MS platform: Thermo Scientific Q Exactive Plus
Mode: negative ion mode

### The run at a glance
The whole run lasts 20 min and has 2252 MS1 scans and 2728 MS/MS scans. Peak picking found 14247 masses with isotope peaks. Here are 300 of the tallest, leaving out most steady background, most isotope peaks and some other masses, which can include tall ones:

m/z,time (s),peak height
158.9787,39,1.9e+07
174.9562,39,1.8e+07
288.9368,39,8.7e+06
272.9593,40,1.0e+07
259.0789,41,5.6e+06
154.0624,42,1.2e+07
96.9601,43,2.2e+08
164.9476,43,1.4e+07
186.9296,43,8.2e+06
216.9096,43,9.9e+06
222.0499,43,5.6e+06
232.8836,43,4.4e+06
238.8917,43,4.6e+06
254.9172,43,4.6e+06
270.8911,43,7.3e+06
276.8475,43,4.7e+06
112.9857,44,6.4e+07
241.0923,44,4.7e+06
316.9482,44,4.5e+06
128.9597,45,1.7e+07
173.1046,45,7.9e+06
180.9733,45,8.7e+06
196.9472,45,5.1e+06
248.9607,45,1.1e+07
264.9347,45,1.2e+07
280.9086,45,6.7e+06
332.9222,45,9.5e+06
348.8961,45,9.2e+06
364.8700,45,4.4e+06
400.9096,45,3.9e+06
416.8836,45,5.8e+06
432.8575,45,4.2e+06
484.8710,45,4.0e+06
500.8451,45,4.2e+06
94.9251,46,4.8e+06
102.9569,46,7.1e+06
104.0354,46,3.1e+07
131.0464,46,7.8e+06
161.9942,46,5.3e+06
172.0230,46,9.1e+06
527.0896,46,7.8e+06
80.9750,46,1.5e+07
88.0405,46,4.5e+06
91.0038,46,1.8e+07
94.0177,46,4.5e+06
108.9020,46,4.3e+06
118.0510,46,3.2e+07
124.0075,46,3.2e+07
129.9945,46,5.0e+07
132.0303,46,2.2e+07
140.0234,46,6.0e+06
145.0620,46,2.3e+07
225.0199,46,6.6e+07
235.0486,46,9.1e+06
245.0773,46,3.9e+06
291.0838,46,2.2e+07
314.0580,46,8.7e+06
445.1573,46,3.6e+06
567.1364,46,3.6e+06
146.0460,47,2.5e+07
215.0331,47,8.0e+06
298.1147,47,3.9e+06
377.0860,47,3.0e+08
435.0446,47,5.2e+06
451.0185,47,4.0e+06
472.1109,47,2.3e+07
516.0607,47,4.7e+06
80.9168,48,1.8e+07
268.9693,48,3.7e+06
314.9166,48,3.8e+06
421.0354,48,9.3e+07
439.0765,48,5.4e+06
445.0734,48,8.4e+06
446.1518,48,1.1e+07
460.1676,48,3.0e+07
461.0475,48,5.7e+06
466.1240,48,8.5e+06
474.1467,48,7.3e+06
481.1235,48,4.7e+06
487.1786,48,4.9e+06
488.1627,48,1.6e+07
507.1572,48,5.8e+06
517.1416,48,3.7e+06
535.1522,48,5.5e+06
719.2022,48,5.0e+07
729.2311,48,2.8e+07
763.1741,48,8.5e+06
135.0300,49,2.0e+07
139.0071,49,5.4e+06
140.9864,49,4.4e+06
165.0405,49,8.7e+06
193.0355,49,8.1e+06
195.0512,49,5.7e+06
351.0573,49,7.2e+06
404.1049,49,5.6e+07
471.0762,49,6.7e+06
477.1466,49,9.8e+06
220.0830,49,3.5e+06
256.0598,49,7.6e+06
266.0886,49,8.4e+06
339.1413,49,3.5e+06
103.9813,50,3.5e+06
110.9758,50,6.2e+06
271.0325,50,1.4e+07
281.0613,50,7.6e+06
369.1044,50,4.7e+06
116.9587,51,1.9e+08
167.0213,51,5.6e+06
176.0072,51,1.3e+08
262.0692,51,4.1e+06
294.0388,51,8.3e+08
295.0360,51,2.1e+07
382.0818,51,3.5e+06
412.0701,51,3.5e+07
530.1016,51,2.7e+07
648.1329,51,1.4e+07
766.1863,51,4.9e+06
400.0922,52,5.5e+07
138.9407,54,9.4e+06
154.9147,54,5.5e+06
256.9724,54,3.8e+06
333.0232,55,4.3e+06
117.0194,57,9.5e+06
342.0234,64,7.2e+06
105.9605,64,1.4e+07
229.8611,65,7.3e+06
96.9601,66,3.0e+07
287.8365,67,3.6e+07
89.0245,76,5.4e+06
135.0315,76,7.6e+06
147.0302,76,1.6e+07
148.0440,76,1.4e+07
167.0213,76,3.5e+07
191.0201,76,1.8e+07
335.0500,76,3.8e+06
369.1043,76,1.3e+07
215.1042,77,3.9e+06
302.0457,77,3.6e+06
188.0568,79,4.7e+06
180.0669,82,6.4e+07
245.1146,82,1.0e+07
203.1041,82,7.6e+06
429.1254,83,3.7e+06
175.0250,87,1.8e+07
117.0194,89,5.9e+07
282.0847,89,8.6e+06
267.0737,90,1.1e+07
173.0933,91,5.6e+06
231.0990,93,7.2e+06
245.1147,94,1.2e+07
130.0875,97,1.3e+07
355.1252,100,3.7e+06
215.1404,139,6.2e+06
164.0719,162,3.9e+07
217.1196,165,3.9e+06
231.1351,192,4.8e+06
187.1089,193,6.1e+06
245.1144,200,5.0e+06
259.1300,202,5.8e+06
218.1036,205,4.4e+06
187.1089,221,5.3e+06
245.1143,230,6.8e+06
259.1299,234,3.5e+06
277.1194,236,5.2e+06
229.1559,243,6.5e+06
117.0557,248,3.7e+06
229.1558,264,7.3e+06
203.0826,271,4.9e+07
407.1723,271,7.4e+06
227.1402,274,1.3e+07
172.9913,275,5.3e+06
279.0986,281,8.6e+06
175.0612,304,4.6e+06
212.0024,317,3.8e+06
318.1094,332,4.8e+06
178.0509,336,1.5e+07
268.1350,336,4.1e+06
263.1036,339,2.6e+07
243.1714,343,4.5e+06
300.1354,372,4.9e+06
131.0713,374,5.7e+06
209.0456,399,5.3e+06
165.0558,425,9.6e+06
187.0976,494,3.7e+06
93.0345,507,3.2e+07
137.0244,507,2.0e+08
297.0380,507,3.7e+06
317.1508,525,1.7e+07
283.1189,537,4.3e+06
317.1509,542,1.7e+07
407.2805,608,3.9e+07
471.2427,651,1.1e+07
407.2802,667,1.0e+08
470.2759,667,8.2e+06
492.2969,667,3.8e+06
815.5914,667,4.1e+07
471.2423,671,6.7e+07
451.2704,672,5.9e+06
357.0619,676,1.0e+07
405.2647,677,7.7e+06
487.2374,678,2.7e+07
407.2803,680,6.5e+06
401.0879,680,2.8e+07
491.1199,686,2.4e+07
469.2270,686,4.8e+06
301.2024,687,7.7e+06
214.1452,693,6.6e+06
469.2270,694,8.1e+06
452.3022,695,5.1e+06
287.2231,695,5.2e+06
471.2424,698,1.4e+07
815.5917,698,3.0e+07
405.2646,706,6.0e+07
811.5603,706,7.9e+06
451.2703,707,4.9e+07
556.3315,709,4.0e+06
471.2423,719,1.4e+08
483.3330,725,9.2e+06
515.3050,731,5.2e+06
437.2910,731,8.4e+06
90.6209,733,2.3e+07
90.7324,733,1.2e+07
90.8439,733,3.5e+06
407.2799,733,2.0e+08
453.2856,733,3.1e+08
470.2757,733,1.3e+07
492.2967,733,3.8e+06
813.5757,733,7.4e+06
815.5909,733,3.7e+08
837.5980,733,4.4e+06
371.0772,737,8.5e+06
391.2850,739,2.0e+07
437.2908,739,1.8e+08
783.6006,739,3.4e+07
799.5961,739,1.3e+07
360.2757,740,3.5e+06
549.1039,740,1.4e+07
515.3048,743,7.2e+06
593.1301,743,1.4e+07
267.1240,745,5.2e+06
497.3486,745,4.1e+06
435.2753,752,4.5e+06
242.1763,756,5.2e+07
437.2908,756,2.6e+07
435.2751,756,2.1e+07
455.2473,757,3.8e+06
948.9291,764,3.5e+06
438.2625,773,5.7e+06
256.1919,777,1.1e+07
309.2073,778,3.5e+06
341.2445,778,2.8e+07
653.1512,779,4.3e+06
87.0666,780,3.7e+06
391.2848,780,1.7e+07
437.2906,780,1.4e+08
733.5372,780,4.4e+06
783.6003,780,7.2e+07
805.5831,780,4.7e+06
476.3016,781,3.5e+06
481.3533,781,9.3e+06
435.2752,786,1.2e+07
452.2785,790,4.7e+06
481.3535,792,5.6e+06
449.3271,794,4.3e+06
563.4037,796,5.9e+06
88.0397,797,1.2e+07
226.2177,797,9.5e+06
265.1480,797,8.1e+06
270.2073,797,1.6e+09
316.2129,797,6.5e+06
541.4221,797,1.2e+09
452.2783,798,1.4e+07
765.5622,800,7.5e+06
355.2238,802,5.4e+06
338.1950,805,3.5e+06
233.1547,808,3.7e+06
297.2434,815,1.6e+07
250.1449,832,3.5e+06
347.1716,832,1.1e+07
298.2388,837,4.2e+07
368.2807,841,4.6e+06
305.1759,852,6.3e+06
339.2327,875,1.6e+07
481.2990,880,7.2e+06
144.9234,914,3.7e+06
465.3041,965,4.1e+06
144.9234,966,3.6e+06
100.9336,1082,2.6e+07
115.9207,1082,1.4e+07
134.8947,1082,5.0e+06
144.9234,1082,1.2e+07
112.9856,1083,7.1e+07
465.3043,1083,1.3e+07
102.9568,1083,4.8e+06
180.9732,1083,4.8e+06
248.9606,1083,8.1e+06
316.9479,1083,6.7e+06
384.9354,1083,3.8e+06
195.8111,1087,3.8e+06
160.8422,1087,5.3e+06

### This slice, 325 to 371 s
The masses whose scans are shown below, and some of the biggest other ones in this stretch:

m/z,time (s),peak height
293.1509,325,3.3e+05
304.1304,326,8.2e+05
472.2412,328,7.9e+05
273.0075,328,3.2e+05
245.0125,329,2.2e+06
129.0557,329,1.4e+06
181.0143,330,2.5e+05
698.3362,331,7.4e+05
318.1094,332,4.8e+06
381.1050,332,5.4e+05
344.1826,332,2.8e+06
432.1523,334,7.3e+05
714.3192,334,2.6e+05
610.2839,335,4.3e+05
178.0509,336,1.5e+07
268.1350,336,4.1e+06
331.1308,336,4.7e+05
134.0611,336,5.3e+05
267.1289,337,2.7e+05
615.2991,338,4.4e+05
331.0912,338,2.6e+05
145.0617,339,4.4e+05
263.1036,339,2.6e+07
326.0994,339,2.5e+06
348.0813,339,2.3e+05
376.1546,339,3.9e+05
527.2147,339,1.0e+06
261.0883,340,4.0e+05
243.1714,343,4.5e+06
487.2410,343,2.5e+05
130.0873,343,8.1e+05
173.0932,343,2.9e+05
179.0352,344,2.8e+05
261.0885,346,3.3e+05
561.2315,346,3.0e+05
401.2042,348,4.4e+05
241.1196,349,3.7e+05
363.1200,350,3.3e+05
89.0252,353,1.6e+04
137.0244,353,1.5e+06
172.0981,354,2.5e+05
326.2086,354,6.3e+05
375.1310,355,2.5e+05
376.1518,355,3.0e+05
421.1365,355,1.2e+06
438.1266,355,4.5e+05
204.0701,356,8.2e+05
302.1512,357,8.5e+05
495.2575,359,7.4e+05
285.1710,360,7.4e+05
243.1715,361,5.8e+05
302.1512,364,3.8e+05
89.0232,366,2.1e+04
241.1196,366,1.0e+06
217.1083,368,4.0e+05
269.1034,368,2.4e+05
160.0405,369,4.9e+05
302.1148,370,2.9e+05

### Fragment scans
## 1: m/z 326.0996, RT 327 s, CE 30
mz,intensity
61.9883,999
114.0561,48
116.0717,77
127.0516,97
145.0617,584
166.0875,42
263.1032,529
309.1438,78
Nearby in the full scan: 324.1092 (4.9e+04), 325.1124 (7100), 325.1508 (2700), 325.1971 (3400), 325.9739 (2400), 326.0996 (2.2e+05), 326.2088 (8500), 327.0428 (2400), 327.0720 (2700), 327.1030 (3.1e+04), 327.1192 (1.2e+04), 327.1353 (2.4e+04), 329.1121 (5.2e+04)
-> Level 4: C13H16N3O7-.
Peak assignments: 166.0875 = C9H12NO2- | 145.0617 = C5H9N2O3- | 127.0516 = C5H7N2O2- | 116.0717 = C5H10NO2- | 114.0561 = C5H8NO2-

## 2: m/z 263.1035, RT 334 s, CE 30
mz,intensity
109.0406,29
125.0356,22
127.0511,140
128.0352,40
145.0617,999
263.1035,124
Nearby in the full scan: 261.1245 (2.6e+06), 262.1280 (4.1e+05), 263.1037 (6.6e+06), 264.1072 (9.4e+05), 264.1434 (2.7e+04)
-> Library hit: Phenylacetylglutamine; C13H16N2O4; [M-H]-; NC(=O)CCC(NC(=O)Cc1ccccc1)C(=O)O.
Peak assignments: 263.1035 = C13H15N2O4- precursor | 145.0617 = C5H9N2O3- | 128.0352 = C5H6NO3- | 127.0511 = C5H7N2O2- | 125.0356 = C5H5N2O2- | 109.0406 = C5H5N2O-

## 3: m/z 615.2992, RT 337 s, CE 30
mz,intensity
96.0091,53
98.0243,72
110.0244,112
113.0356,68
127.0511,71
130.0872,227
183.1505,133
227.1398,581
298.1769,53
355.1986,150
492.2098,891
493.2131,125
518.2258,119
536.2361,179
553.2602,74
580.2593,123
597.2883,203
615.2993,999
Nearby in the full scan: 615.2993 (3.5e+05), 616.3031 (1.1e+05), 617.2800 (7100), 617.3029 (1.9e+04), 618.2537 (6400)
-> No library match. No confident formula. Mass differences fit H2O to 597.2883.

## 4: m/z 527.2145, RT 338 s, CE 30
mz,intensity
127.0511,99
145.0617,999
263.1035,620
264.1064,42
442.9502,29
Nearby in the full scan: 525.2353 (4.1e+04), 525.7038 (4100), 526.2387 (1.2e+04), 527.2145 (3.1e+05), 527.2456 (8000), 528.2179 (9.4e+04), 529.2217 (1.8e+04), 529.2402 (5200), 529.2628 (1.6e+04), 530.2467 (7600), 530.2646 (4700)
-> Appears at about the same time as scan 2, and together they fit one molecule, C13H16N2O4, as [M-H]- there and [2M-H]- here. The ion is then C26H31N4O8-.
Peak assignments: 263.1035 = C13H15N2O4- | 145.0617 = C5H9N2O3- | 127.0511 = C5H7N2O2-

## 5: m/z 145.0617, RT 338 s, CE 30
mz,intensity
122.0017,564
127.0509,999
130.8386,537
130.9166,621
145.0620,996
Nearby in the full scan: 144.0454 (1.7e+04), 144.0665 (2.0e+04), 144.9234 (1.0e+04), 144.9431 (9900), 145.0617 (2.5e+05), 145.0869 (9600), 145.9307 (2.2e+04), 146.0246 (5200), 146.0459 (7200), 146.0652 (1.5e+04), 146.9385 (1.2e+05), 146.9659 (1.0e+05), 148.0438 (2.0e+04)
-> Appears at about the same time as scan 2, which has this ion among its fragments, so it may be a piece formed before the scan. From this scan alone: Best ion formula, uncertain: C5H9N2O3-.

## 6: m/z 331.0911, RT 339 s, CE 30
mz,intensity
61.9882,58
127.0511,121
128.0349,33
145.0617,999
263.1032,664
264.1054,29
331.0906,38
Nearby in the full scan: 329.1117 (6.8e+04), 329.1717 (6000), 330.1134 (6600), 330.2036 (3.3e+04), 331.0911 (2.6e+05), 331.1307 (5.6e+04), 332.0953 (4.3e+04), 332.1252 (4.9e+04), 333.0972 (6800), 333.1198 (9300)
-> Appears at about the same time as scan 2, and the two masses fit one molecule, C13H16N2O4, as [M-H]- there and [M-H+HCOONa]- here. Without that clue: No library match. No confident formula.

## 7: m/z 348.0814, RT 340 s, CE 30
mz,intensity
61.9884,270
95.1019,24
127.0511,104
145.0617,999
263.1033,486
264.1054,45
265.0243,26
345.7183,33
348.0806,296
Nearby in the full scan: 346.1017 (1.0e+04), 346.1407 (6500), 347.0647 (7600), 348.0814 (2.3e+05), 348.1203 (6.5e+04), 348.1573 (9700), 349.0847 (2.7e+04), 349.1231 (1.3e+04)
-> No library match. No confident formula.

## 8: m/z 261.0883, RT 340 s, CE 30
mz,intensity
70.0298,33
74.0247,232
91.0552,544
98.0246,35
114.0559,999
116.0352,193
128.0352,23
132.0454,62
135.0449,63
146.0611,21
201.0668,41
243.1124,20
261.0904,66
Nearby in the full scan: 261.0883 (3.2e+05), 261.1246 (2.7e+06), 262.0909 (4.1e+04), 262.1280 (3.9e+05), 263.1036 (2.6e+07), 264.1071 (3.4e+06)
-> Likely formula C13H14N2O4 ([M-H]-, ion C13H13N2O4-). (p = 0.93).
Peak assignments: 261.0904 = C13H13N2O4- precursor | 201.0668 = C11H9N2O2- | 135.0449 = C8H7O2- | 132.0454 = C8H6NO- | 116.0352 = C4H6NO3- | 114.0559 = C5H8NO2- | 91.0552 = C7H7- | 74.0247 = C2H4NO2-

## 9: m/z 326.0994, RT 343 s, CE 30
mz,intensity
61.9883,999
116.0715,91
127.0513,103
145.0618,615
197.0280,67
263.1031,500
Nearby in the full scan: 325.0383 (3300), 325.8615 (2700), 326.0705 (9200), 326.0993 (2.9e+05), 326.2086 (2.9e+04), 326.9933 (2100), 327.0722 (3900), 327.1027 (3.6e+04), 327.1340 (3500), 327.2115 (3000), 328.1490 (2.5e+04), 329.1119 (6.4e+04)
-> Comes out with scan 2, and the two masses fit one molecule, C13H16N2O4, as [M-H]- there and [M+NO3]- here. The ion is then C13H16N3O7-.
Peak assignments: 145.0618 = C5H9N2O3- | 127.0513 = C5H7N2O2- | 116.0715 = C5H10NO2-

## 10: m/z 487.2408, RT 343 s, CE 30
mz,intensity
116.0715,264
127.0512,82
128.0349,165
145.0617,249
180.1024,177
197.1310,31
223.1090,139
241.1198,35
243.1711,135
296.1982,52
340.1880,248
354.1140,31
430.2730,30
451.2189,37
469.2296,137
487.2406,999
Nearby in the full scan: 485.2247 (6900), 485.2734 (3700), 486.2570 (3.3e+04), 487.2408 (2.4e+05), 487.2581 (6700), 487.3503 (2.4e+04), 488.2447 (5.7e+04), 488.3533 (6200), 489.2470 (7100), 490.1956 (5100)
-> Likely formula C21H36N4O9 ([M-H]-, ion C21H35N4O9-). (p = 0.96).
Peak assignments: 487.2406 = C21H35N4O9- precursor | 469.2296 = C21H33N4O8- | 451.2189 = C21H31N4O7- | 340.1880 = C16H26N3O5- | 296.1982 = C15H26N3O3- | 243.1711 = C12H23N2O3- | 241.1198 = C11H17N2O4- | 223.1090 = C11H15N2O3- | 180.1024 = C10H14NO2- | 145.0617 = C5H9N2O3- | 128.0349 = C5H6NO3- | 127.0512 = C5H7N2O2- | 116.0715 = C5H10NO2-

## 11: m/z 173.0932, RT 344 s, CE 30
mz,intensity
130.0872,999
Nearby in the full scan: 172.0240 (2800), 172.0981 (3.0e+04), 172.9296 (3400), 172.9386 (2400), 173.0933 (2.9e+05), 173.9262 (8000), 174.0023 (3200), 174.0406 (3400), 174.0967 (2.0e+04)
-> Likely formula C7H14N2O3 ([M-H]-, ion C7H13N2O3-). (p = 0.95).
Candidates for C7H14N2O3 [M-H]-, with the chance of each: 18% 2-(carbamoylamino)-3-methylpentanoic acid, CCC(C)C(NC(N)=O)C(=O)O | 5% 5-(carbamoylamino)-2-methylpentanoic acid, CC(CCCNC(N)=O)C(=O)O | 77% something else
Peak assignments: 130.0872 = C6H12NO2-

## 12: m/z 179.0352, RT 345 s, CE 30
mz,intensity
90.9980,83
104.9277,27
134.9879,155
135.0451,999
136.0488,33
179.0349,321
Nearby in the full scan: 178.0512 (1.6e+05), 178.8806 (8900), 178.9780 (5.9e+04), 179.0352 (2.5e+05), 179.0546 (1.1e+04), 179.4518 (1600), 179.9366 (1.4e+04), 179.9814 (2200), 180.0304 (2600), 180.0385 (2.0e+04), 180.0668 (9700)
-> Ion formula C9H7O4-; adduct and structure open. Possibly formed in the source. (p = 0.99).
Peak assignments: 179.0349 = C9H7O4- precursor | 135.0451 = C8H7O2-

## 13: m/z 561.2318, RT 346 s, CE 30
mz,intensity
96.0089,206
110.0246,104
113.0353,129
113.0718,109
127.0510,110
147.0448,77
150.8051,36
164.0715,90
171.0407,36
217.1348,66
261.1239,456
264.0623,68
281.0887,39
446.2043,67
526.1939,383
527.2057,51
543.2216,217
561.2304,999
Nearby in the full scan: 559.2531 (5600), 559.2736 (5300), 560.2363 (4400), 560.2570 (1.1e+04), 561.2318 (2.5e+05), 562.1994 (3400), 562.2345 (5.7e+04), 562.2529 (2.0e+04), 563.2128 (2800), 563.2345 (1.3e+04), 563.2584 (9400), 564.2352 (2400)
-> Best ion formula, uncertain: C25H33N6O9-. (p = 0.80).
Peak assignments: 561.2304 = C25H33N6O9- precursor | 543.2216 = C25H31N6O8- | 526.1939 = C25H28N5O8- | 446.2043 = C21H28N5O6- | 281.0887 = C11H13N4O5- | 264.0623 = C11H10N3O5- | 261.1239 = C14H17N2O3- | 217.1348 = C13H17N2O- | 171.0407 = C6H7N2O4- | 164.0715 = C9H10NO2- | 147.0448 = C9H7O2- | 127.0510 = C5H7N2O2- | 113.0718 = C5H9N2O- | 113.0353 = C4H5N2O2- | 110.0246 = C5H4NO2- | 96.0089 = C4H2NO2-

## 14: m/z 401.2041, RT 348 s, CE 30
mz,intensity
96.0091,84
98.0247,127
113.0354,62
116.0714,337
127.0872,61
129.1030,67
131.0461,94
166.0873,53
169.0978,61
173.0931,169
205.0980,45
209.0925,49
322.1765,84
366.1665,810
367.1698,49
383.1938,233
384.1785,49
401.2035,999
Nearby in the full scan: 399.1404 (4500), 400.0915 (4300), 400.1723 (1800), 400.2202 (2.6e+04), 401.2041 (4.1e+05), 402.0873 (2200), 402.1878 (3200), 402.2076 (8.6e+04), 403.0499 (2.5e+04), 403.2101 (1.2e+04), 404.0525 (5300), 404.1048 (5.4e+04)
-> Likely formula C17H30N4O7 ([M-H]-, ion C17H29N4O7-). (p = 0.71).
Peak assignments: 401.2035 = C17H29N4O7- precursor | 384.1785 = C17H26N3O7- | 383.1938 = C17H27N4O6- | 366.1665 = C17H24N3O6- | 322.1765 = C16H24N3O4- | 209.0925 = C10H13N2O3- | 205.0980 = C11H13N2O2- | 173.0931 = C7H13N2O3- | 169.0978 = C8H13N2O2- | 166.0873 = C9H12NO2- | 131.0461 = C4H7N2O3- | 129.1030 = C6H13N2O- | 127.0872 = C6H11N2O- | 116.0714 = C5H10NO2- | 113.0354 = C4H5N2O2- | 98.0247 = C4H4NO2- | 96.0091 = C4H2NO2-

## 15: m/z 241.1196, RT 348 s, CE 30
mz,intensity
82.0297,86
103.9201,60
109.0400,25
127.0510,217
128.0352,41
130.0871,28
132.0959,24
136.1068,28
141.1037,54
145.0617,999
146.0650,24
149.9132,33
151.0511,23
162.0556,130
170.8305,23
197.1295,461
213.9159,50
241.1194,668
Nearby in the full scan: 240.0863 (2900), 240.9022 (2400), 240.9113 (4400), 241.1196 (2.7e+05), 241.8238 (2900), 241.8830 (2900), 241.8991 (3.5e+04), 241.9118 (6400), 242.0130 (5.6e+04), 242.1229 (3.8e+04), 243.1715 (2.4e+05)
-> Likely formula C11H18N2O4 ([M-H]-, ion C11H17N2O4-). (p = 0.92).
Candidates for C11H18N2O4 [M-H]-, with the chance of each: 12% CCC=CCC(=O)NC(CCC(N)=O)C(=O)O (in silico) | 88% something else
Peak assignments: 241.1194 = C11H17N2O4- precursor | 197.1295 = C10H17N2O2- | 162.0556 = C9H8NO2- | 145.0617 = C5H9N2O3- | 141.1037 = C7H13N2O- | 128.0352 = C5H6NO3- | 127.0510 = C5H7N2O2- | 82.0297 = C4H4NO-

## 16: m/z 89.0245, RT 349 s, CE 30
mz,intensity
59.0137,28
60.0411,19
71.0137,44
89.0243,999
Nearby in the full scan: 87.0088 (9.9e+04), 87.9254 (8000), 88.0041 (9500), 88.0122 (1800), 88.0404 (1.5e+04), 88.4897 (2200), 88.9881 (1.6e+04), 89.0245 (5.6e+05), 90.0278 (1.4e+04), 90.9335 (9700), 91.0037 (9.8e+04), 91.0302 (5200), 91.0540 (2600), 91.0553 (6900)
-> Likely formula C3H6O3 ([M-H]-, ion C3H5O3-). (p = 0.89).
Peak assignments: 89.0243 = C3H5O3- precursor | 71.0137 = C3H3O2- | 59.0137 = C2H3O2-

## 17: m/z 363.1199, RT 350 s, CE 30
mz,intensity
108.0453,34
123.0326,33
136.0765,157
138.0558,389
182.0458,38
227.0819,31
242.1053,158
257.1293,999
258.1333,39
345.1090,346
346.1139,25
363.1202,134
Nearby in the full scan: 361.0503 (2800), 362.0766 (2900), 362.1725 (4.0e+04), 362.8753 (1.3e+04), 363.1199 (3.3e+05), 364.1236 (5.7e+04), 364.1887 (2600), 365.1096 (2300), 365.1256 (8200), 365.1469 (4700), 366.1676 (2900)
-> Best ion formula, uncertain: C17H19N2O7-. (p = 0.57).
Peak assignments: 363.1202 = C17H19N2O7- precursor | 345.1090 = C17H17N2O6- | 257.1293 = C15H17N2O2- | 242.1053 = C14H14N2O2-• | 138.0558 = C7H8NO2- | 136.0765 = C8H10NO-

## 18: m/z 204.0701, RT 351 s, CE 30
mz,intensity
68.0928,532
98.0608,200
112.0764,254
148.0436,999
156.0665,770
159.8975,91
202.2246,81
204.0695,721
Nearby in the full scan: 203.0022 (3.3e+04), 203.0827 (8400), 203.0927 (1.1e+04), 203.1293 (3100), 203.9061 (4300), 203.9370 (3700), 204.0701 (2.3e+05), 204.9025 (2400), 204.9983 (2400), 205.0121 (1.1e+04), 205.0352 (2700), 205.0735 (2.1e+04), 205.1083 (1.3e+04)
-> Ion formula C8H14NO3S-; adduct and structure open. (p = 1.00).
Peak assignments: 204.0695 = C8H14NO3S- precursor | 156.0665 = C7H10NO3- | 148.0436 = C5H10NO2S- | 112.0764 = C6H10NO- | 98.0608 = C5H8NO-

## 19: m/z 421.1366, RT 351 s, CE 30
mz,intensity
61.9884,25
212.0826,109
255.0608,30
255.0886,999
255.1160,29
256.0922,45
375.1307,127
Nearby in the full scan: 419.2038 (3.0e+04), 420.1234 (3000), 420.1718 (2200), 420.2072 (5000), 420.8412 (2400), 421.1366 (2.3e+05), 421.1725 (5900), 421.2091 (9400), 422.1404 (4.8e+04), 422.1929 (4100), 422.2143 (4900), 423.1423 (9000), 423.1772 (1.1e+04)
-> Ion formula C18H21N4O8-; adduct and structure open. (p = 1.00).
Peak assignments: 375.1307 = C17H19N4O6- | 255.0886 = C13H11N4O2- | 212.0826 = C12H10N3O-

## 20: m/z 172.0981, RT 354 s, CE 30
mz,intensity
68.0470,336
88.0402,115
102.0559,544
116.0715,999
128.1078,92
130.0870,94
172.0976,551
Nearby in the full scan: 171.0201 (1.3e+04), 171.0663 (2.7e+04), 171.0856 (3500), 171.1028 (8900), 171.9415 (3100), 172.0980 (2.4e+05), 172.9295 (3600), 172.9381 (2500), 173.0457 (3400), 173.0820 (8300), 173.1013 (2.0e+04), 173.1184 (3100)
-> Likely formula C8H15NO3 ([M-H]-, ion C8H14NO3-). (p = 0.98).
Candidates for C8H15NO3 [M-H]-, with the chance of each: 32% 3-methyl-2-(propanoylamino)butanoic acid, CCC(=O)NC(C(=O)O)C(C)C | 68% something else
Peak assignments: 172.0976 = C8H14NO3- precursor | 130.0870 = C6H12NO2- | 128.1078 = C7H14NO- | 116.0715 = C5H10NO2- | 102.0559 = C4H8NO2- | 88.0402 = C3H6NO2-

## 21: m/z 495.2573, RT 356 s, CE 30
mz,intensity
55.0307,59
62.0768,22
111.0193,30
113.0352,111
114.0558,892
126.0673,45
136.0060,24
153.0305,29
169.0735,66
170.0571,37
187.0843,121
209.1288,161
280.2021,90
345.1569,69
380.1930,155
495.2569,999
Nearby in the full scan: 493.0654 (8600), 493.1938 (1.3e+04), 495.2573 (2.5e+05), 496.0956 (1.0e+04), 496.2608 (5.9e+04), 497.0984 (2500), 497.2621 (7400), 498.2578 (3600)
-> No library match. No confident formula.

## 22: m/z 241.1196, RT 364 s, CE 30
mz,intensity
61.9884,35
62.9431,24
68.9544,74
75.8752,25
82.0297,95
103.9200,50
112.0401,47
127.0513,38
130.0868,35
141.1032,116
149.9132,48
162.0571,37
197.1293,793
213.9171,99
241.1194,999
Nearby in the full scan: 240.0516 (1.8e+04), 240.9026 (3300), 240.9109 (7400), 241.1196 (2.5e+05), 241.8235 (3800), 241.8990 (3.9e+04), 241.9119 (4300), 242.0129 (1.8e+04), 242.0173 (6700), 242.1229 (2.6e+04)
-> Likely formula C11H18N2O4 ([M-H]-, ion C11H17N2O4-). (p = 0.96). Likely class: Carboxylic acids and derivatives.
Candidates for C11H18N2O4 [M-H]-, with the chance of each: 41% Pyroglutamylleucine, CC(C)CC(NC(=O)C1CCC(=O)N1)C(=O)O | 28% PyroglutamylIsoleucine, CCC(C)C(NC(=O)C1CCC(=O)N1)C(=O)O | 5% 2-[(5-oxopyrrolidine-2-carbonyl)amino]hexanoic acid, CCCCC(NC(=O)C1CCC(=O)N1)C(=O)O | 26% something else
Peak assignments: 241.1194 = C11H17N2O4- precursor | 197.1293 = C10H17N2O2- | 141.1032 = C7H13N2O- | 130.0868 = C6H12NO2- | 127.0513 = C5H7N2O2- | 112.0401 = C5H6NO2- | 82.0297 = C4H4NO-

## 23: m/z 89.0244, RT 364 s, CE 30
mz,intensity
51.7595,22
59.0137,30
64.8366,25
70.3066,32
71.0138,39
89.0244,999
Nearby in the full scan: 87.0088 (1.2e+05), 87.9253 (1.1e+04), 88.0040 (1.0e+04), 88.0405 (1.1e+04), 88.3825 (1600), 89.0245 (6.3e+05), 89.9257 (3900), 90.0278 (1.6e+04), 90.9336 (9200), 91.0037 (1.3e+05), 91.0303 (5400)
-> [M-H]- of C3H6O3; a weak lead is Glyceraldehyde, O=CC(O)CO or something close to it.

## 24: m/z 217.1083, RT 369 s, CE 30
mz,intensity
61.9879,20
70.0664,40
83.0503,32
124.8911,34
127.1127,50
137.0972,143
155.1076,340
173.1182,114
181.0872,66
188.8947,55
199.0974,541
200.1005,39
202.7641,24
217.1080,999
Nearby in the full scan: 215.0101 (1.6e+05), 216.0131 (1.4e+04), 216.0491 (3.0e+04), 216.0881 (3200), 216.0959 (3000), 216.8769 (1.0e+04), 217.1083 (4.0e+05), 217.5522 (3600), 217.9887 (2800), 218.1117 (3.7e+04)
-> Ion formula C10H17O5-; adduct and structure open. (p = 1.00).
Peak assignments: 217.1080 = C10H17O5- precursor | 199.0974 = C10H15O4- | 181.0872 = C10H13O3- | 173.1182 = C9H17O3- | 155.1076 = C9H15O2- | 137.0972 = C9H13O- | 127.1127 = C8H15O- | 83.0503 = C5H7O-

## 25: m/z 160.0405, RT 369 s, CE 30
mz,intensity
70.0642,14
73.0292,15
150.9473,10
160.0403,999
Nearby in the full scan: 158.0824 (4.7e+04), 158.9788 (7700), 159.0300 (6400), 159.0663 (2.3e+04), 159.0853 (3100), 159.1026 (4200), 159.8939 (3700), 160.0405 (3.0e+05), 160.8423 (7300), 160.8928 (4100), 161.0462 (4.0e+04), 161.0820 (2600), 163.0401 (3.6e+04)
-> Ion formula C9H6NO2-; adduct and structure open.

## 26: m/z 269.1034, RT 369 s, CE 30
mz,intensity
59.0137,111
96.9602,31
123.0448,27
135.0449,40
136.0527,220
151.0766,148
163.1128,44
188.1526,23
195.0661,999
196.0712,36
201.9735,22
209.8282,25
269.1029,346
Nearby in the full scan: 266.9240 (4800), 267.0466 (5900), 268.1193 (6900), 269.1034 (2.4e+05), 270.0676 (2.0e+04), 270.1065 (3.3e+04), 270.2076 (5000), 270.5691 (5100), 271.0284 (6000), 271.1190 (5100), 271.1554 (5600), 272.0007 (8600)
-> Ion formula C13H17O6-; adduct and structure open. (p = 1.00).
Peak assignments: 269.1029 = C13H17O6- precursor | 195.0661 = C10H11O4- | 163.1128 = C11H15O- | 151.0766 = C9H11O2- | 136.0527 = C8H8O2-• | 135.0449 = C8H7O2- | 59.0137 = C2H3O2-

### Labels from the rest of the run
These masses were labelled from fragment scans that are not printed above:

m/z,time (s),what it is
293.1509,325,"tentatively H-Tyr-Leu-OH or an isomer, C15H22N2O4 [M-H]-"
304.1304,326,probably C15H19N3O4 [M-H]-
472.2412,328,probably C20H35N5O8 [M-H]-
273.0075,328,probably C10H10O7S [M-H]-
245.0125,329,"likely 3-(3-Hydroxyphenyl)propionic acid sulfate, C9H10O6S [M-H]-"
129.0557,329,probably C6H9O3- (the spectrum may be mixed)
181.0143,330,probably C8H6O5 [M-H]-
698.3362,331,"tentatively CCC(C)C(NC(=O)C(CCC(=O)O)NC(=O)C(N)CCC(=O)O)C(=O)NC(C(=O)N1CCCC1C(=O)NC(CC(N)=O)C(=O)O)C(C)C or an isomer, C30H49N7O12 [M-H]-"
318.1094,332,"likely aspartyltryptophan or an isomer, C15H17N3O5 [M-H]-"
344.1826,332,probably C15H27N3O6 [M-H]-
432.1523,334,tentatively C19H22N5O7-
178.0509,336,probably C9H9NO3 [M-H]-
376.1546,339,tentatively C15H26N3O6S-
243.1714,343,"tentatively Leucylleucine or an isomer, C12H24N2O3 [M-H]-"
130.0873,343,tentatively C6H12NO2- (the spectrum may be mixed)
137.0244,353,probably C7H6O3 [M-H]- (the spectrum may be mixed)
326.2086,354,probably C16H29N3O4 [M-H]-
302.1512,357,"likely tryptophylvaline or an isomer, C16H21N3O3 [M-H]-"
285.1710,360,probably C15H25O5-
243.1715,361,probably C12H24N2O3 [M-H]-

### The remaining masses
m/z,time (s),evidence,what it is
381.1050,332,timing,probably [M+NO3]- of the molecule that gives 318.1094 (likely aspartyltryptophan or an isomer)
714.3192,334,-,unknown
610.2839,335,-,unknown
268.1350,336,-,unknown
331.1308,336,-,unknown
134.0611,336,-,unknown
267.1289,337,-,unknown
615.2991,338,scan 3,unknown
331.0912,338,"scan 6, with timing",probably [M-H+HCOONa]- of the molecule that gives 263.1036 (putatively Phenylacetylglutamine)
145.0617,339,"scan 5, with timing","C5H9N2O3-, probably an in-source fragment of the molecule that gives 263.1036 (putatively Phenylacetylglutamine)"
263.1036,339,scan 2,"putatively Phenylacetylglutamine, C13H16N2O4 [M-H]-"
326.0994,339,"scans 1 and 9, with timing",probably [M+NO3]- of the molecule that gives 263.1036 (putatively Phenylacetylglutamine)
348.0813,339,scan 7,unknown
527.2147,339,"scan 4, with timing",probably [2M-H]- of the molecule that gives 263.1036 (putatively Phenylacetylglutamine)
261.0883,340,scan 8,probably C13H14N2O4 [M-H]-
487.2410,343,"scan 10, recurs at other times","probably C21H36N4O9 [M-H]- (perhaps background, or a peak's tail)"
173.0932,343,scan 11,probably C7H14N2O3 [M-H]-
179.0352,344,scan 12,C9H7O4-
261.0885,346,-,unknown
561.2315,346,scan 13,tentatively C25H33N6O9-
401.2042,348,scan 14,probably C17H30N4O7 [M-H]-
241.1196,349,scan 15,probably C11H18N2O4 [M-H]-
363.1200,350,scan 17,tentatively C17H19N2O7-
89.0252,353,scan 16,probably C3H6O3 [M-H]-
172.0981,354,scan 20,probably C8H15NO3 [M-H]-
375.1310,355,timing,probably [M-H]- of the molecule that gives 421.1365 (C17H20N4O6)
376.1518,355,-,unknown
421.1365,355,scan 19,"C18H21N4O8-, which with 375.1310 and 438.1266 fits [M+HCOO]- of C17H20N4O6"
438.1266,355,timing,probably [M+NO3]- of the molecule that gives 421.1365 (C17H20N4O6)
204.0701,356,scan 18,C8H14NO3S-
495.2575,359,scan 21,unknown
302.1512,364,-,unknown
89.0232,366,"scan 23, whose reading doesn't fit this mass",unknown
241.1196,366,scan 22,probably C11H18N2O4 [M-H]-
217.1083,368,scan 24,C10H17O5-
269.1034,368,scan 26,C13H17O6-
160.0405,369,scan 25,probably C9H6NO2-
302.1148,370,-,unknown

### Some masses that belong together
- At 332 s, 2 masses probably come from one molecule, likely aspartyltryptophan or an isomer (C15H17N3O5): 318.1094 [M-H]- and 381.1050 [M+NO3]-.
- At 339 s, 5 masses probably come from one molecule, putatively Phenylacetylglutamine (C13H16N2O4): 263.1036 [M-H]-, 326.0994 [M+NO3]-, 331.0912 [M-H+HCOONa]-, 527.2147 [2M-H]- and 145.0617 fragment.
- At 355 s, 3 masses probably come from one molecule, C17H20N4O6: 421.1365 [M+HCOO]-, 375.1310 [M-H]- and 438.1266 [M+NO3]-.